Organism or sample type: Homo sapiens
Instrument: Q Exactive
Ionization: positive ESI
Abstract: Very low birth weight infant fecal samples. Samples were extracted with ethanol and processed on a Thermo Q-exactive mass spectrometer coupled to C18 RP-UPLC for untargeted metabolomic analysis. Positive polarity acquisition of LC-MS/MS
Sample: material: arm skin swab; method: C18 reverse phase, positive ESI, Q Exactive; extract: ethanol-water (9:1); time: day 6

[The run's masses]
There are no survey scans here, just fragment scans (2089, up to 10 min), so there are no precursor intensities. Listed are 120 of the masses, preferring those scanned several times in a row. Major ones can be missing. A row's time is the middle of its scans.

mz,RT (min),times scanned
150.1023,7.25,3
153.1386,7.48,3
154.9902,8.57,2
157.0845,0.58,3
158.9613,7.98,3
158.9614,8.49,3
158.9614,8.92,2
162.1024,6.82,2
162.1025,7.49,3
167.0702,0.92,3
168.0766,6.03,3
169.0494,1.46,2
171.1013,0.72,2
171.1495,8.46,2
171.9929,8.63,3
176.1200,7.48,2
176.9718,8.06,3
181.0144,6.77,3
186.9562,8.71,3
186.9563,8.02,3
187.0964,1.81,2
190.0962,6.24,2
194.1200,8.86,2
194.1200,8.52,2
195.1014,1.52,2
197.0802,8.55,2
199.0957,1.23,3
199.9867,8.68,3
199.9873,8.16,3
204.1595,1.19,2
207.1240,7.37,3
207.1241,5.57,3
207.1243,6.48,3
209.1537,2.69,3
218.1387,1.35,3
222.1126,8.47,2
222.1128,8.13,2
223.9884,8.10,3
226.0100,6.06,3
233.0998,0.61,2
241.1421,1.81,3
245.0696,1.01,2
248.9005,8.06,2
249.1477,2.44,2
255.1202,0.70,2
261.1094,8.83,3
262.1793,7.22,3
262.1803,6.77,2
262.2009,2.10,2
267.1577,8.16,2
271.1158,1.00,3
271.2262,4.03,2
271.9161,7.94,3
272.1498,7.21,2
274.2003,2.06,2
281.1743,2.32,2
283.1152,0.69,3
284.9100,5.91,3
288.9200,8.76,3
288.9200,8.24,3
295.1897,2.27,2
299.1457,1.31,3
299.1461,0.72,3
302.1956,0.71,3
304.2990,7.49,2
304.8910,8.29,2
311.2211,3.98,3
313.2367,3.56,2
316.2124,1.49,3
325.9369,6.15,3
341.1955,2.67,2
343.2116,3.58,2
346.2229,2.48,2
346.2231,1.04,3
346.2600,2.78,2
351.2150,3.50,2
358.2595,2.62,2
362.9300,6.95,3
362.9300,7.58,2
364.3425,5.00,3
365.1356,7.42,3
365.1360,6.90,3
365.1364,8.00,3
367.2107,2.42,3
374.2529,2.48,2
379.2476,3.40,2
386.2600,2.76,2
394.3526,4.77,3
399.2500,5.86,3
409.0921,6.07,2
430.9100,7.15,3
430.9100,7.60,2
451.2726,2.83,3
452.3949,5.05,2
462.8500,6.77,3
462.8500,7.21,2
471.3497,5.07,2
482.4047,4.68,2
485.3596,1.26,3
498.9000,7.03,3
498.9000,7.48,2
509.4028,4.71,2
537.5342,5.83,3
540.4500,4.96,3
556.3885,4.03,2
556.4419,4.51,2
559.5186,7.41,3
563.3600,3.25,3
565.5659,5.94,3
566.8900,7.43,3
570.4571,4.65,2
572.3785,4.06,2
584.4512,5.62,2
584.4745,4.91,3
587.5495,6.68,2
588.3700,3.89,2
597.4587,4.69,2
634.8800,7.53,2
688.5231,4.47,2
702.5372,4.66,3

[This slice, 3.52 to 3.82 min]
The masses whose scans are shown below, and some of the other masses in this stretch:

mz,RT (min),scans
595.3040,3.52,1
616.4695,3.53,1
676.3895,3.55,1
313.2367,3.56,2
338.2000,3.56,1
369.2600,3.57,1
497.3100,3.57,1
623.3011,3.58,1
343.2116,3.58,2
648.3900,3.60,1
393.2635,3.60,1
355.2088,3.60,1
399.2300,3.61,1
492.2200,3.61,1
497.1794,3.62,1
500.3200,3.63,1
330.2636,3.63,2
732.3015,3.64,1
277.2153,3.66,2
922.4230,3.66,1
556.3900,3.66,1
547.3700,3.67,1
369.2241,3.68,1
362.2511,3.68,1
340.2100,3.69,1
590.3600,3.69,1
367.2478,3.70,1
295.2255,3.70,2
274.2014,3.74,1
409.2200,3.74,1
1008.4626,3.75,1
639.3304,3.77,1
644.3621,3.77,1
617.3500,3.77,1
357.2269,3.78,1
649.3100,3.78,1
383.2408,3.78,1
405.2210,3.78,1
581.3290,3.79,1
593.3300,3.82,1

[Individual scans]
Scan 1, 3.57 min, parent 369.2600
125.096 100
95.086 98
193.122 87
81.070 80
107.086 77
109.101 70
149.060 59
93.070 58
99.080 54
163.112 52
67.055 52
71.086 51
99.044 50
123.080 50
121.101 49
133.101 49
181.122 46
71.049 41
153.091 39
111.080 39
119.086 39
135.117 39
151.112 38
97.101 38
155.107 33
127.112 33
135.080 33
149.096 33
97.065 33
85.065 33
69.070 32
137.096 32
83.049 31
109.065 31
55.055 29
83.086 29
Assigned ions: 193.122 C12H17O2+, 107.086 C8H11+, 95.086 C7H11+, 81.070 C6H9+. The ion is C21H37O5+.

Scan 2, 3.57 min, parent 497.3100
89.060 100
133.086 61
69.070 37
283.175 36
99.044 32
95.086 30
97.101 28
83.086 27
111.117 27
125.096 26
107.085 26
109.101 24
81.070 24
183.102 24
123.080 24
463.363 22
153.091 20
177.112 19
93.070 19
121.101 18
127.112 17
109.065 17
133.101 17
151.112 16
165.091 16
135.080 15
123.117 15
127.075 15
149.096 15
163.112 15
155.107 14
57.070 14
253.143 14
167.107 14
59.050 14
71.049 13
Assigned ions: 283.175 C12H27O7+, 99.044 C5H7O2+, 97.101 C7H13+, 95.086 C7H11+, 83.086 C6H11+, 69.070 C5H9+. Tentative composition C27H45O8+.

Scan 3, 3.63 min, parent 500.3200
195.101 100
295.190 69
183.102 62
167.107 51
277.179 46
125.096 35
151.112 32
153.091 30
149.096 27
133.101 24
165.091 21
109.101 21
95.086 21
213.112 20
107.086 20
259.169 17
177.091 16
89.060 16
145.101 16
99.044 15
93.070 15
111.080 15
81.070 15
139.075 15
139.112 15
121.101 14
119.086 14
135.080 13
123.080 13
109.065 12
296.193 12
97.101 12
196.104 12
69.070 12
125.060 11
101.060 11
Assigned ions: 295.190 C17H27O4+, 277.179 C17H25O3+, 195.101 C11H15O3+, 183.102 C10H15O3+, 167.107 C10H15O2+, 151.112 C10H15O+. Ion C26H46NO8+, likely [M+NH4]+ of C26H42O8; structure open.

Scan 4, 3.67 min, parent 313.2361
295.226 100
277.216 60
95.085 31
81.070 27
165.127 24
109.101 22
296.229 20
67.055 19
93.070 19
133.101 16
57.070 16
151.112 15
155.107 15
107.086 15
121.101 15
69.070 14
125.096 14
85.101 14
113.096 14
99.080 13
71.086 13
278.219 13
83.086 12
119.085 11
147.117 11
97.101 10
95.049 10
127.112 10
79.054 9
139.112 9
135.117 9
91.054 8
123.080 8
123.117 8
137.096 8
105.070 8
Fragment formulas: 295.226 C18H31O3+, 277.216 C18H29O2+, 95.085 C7H11+. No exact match. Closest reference: FA 18:1;O2 ([M+H-H2O]+ 297.2424), shifted by +15.9949 (+O). That gives C18H33O4+. Treat the relationship as a lead only.

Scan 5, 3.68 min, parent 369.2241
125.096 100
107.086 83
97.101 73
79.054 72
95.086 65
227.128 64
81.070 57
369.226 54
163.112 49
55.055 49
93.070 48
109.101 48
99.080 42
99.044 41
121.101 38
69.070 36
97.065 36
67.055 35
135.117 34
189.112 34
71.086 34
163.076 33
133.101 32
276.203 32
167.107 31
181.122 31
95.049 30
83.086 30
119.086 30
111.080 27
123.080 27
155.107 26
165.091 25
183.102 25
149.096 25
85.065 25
Tentative composition C20H33O6+. Another ion of the same compound would help confirm this.

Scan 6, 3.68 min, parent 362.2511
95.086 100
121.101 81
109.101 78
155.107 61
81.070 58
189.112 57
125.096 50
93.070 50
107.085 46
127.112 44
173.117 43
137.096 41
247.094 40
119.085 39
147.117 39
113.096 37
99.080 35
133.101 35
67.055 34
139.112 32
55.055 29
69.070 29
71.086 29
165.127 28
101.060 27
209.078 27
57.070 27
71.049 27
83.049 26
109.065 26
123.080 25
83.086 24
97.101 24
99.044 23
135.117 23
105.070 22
Ion C18H36NO6+, likely [M+NH4]+ of C18H32O6; structure open. This scan alone may not settle the call.

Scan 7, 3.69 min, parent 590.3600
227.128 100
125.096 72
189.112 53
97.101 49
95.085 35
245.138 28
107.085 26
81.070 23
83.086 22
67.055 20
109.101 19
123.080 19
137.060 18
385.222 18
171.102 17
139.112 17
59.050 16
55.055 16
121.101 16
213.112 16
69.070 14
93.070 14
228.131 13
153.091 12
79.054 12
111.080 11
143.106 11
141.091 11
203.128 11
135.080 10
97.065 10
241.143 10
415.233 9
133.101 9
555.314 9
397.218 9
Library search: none. No confident formula. Low-mass fragments fit 107.085 C8H11+, 97.101 C7H13+, 95.085 C7H11+, 83.086 C6H11+, 81.070 C6H9+.

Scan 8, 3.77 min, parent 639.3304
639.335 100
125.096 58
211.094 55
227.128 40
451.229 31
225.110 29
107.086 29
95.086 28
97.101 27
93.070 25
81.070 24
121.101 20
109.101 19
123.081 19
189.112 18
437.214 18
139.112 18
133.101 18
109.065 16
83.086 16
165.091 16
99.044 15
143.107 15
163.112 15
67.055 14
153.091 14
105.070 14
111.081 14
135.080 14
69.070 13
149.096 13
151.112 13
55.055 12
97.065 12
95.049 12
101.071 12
Tentative composition C31H52NaO12+.

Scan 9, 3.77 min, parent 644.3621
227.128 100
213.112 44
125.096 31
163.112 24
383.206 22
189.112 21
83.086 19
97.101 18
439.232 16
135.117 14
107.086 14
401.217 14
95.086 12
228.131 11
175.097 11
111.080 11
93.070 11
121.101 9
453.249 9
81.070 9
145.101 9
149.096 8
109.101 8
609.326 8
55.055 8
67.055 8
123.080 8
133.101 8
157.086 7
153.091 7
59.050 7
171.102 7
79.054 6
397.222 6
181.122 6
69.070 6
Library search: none. Candidate ion formulas, none certain: C32H54NO12+ 0.16. Low-mass fragments fit 135.117 C10H15+, 107.086 C8H11+, 97.101 C7H13+, 95.086 C7H11+, 83.086 C6H11+.

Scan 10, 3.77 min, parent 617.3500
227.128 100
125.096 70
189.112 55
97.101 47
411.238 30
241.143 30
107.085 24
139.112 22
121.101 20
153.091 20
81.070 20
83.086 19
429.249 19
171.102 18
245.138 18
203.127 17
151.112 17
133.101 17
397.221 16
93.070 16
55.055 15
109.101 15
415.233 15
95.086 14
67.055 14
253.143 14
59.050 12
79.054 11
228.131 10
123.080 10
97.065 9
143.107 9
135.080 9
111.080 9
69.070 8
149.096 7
Assigned ions: 411.238 C22H35O7+, 241.143 C13H21O4+, 227.128 C12H19O4+, 189.112 C9H17O4+, 107.085 C8H11+, 97.101 C7H13+. Tentative composition C31H53O12+.

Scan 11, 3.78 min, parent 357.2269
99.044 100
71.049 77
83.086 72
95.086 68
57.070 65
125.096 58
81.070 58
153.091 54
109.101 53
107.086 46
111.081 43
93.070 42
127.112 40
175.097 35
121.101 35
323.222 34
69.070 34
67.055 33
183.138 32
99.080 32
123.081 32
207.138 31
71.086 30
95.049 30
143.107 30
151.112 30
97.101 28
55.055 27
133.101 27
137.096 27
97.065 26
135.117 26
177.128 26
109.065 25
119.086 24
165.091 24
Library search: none. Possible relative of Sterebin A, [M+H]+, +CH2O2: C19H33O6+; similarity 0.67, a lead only. Candidate ion formulas, none certain: C19H33O6+ 0.73. If right, neutral C19H32O6, [M+H]+. Assuming C19H33O6+: assigned product ions: 99.044 C5H7O2+, 83.086 C6H11+, 71.049 C4H7O+.

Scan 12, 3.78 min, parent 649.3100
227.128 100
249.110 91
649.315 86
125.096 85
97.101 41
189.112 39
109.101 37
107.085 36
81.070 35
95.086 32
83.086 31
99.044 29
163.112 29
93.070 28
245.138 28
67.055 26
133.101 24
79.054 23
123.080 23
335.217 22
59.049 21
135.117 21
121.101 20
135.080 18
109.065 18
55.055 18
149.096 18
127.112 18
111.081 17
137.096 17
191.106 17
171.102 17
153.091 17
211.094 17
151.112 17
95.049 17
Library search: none. No confident formula. Low-mass fragments fit 109.101 C8H13+, 107.085 C8H11+, 97.101 C7H13+, 95.086 C7H11+, 81.070 C6H9+.

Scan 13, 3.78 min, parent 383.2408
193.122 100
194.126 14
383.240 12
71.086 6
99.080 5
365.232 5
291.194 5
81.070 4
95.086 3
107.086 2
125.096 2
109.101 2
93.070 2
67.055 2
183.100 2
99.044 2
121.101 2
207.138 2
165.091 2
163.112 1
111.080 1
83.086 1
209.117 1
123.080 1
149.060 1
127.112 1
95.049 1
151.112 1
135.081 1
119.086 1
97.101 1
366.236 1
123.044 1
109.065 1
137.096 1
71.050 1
Fragment formulas: 193.122 C12H17O2+, 71.086 C5H11+. Ion C21H35O6+, likely [M+H]+ of C21H34O6; structure open.

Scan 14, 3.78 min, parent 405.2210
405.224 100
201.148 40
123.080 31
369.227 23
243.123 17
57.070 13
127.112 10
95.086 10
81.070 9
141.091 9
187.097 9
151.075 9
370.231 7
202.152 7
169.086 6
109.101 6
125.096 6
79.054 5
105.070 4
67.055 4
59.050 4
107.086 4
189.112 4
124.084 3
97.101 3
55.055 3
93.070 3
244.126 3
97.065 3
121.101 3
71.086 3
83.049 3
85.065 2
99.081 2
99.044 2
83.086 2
Appears at about the same time as scan 13, and together they fit one molecule, C21H34O6, as [M+H]+ there and [M+Na]+ here. The ion is then C21H34NaO6+.

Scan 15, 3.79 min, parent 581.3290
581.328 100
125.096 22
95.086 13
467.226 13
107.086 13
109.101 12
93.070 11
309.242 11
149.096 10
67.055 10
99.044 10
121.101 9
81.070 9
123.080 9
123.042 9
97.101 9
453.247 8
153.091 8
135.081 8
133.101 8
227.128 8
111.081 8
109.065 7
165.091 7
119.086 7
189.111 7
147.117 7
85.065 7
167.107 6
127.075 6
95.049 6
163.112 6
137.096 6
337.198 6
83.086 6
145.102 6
Tentative composition C29H50NaO10+. Another ion of the same compound would help confirm this.

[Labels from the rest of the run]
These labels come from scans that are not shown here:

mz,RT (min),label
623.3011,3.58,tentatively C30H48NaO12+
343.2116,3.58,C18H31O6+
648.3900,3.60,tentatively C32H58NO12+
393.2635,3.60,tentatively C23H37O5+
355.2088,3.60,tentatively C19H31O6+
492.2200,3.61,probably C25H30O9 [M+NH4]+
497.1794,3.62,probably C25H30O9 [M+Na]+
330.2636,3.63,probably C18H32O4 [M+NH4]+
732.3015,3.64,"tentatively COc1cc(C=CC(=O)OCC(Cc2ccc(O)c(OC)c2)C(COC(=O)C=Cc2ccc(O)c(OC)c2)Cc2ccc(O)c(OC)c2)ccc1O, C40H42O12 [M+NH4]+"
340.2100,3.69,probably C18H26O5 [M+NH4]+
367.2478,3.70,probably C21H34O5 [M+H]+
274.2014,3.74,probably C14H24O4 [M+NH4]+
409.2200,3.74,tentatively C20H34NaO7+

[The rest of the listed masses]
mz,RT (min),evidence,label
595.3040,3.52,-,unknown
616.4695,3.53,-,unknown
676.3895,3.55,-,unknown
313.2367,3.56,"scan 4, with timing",probably [M+H]+ of the molecule that gives 330.2636 (C18H32O4)
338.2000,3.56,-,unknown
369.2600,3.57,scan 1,C21H37O5+
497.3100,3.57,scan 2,tentatively C27H45O8+
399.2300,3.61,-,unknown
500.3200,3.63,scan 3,probably C26H42O8 [M+NH4]+
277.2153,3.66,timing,probably [M+H-2H2O]+ of the molecule that gives 330.2636 (C18H32O4)
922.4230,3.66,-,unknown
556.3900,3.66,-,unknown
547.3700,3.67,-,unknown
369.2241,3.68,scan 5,tentatively C20H33O6+
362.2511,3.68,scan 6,probably C18H32O6 [M+NH4]+
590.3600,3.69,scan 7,unknown
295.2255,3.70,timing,probably [M+H-H2O]+ of the molecule that gives 330.2636 (C18H32O4)
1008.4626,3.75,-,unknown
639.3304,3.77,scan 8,tentatively C31H52NaO12+
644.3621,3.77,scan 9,unknown
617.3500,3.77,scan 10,tentatively C31H53O12+
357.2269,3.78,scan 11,unknown
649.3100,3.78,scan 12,unknown
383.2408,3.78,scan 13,probably C21H34O6 [M+H]+
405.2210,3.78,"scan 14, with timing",probably [M+Na]+ of the molecule that gives 383.2408 (C21H34O6)
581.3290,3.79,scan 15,tentatively C29H50NaO10+
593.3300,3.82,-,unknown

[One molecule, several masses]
- At 3.63 min, 4 masses probably come from one molecule, C18H32O4: 330.2636 [M+NH4]+, 313.2367 [M+H]+, 295.2255 [M+H-H2O]+ and 277.2153 [M+H-2H2O]+.
- At 3.78 min, 2 masses probably come from one molecule, C21H34O6: 383.2408 [M+H]+ and 405.2210 [M+Na]+.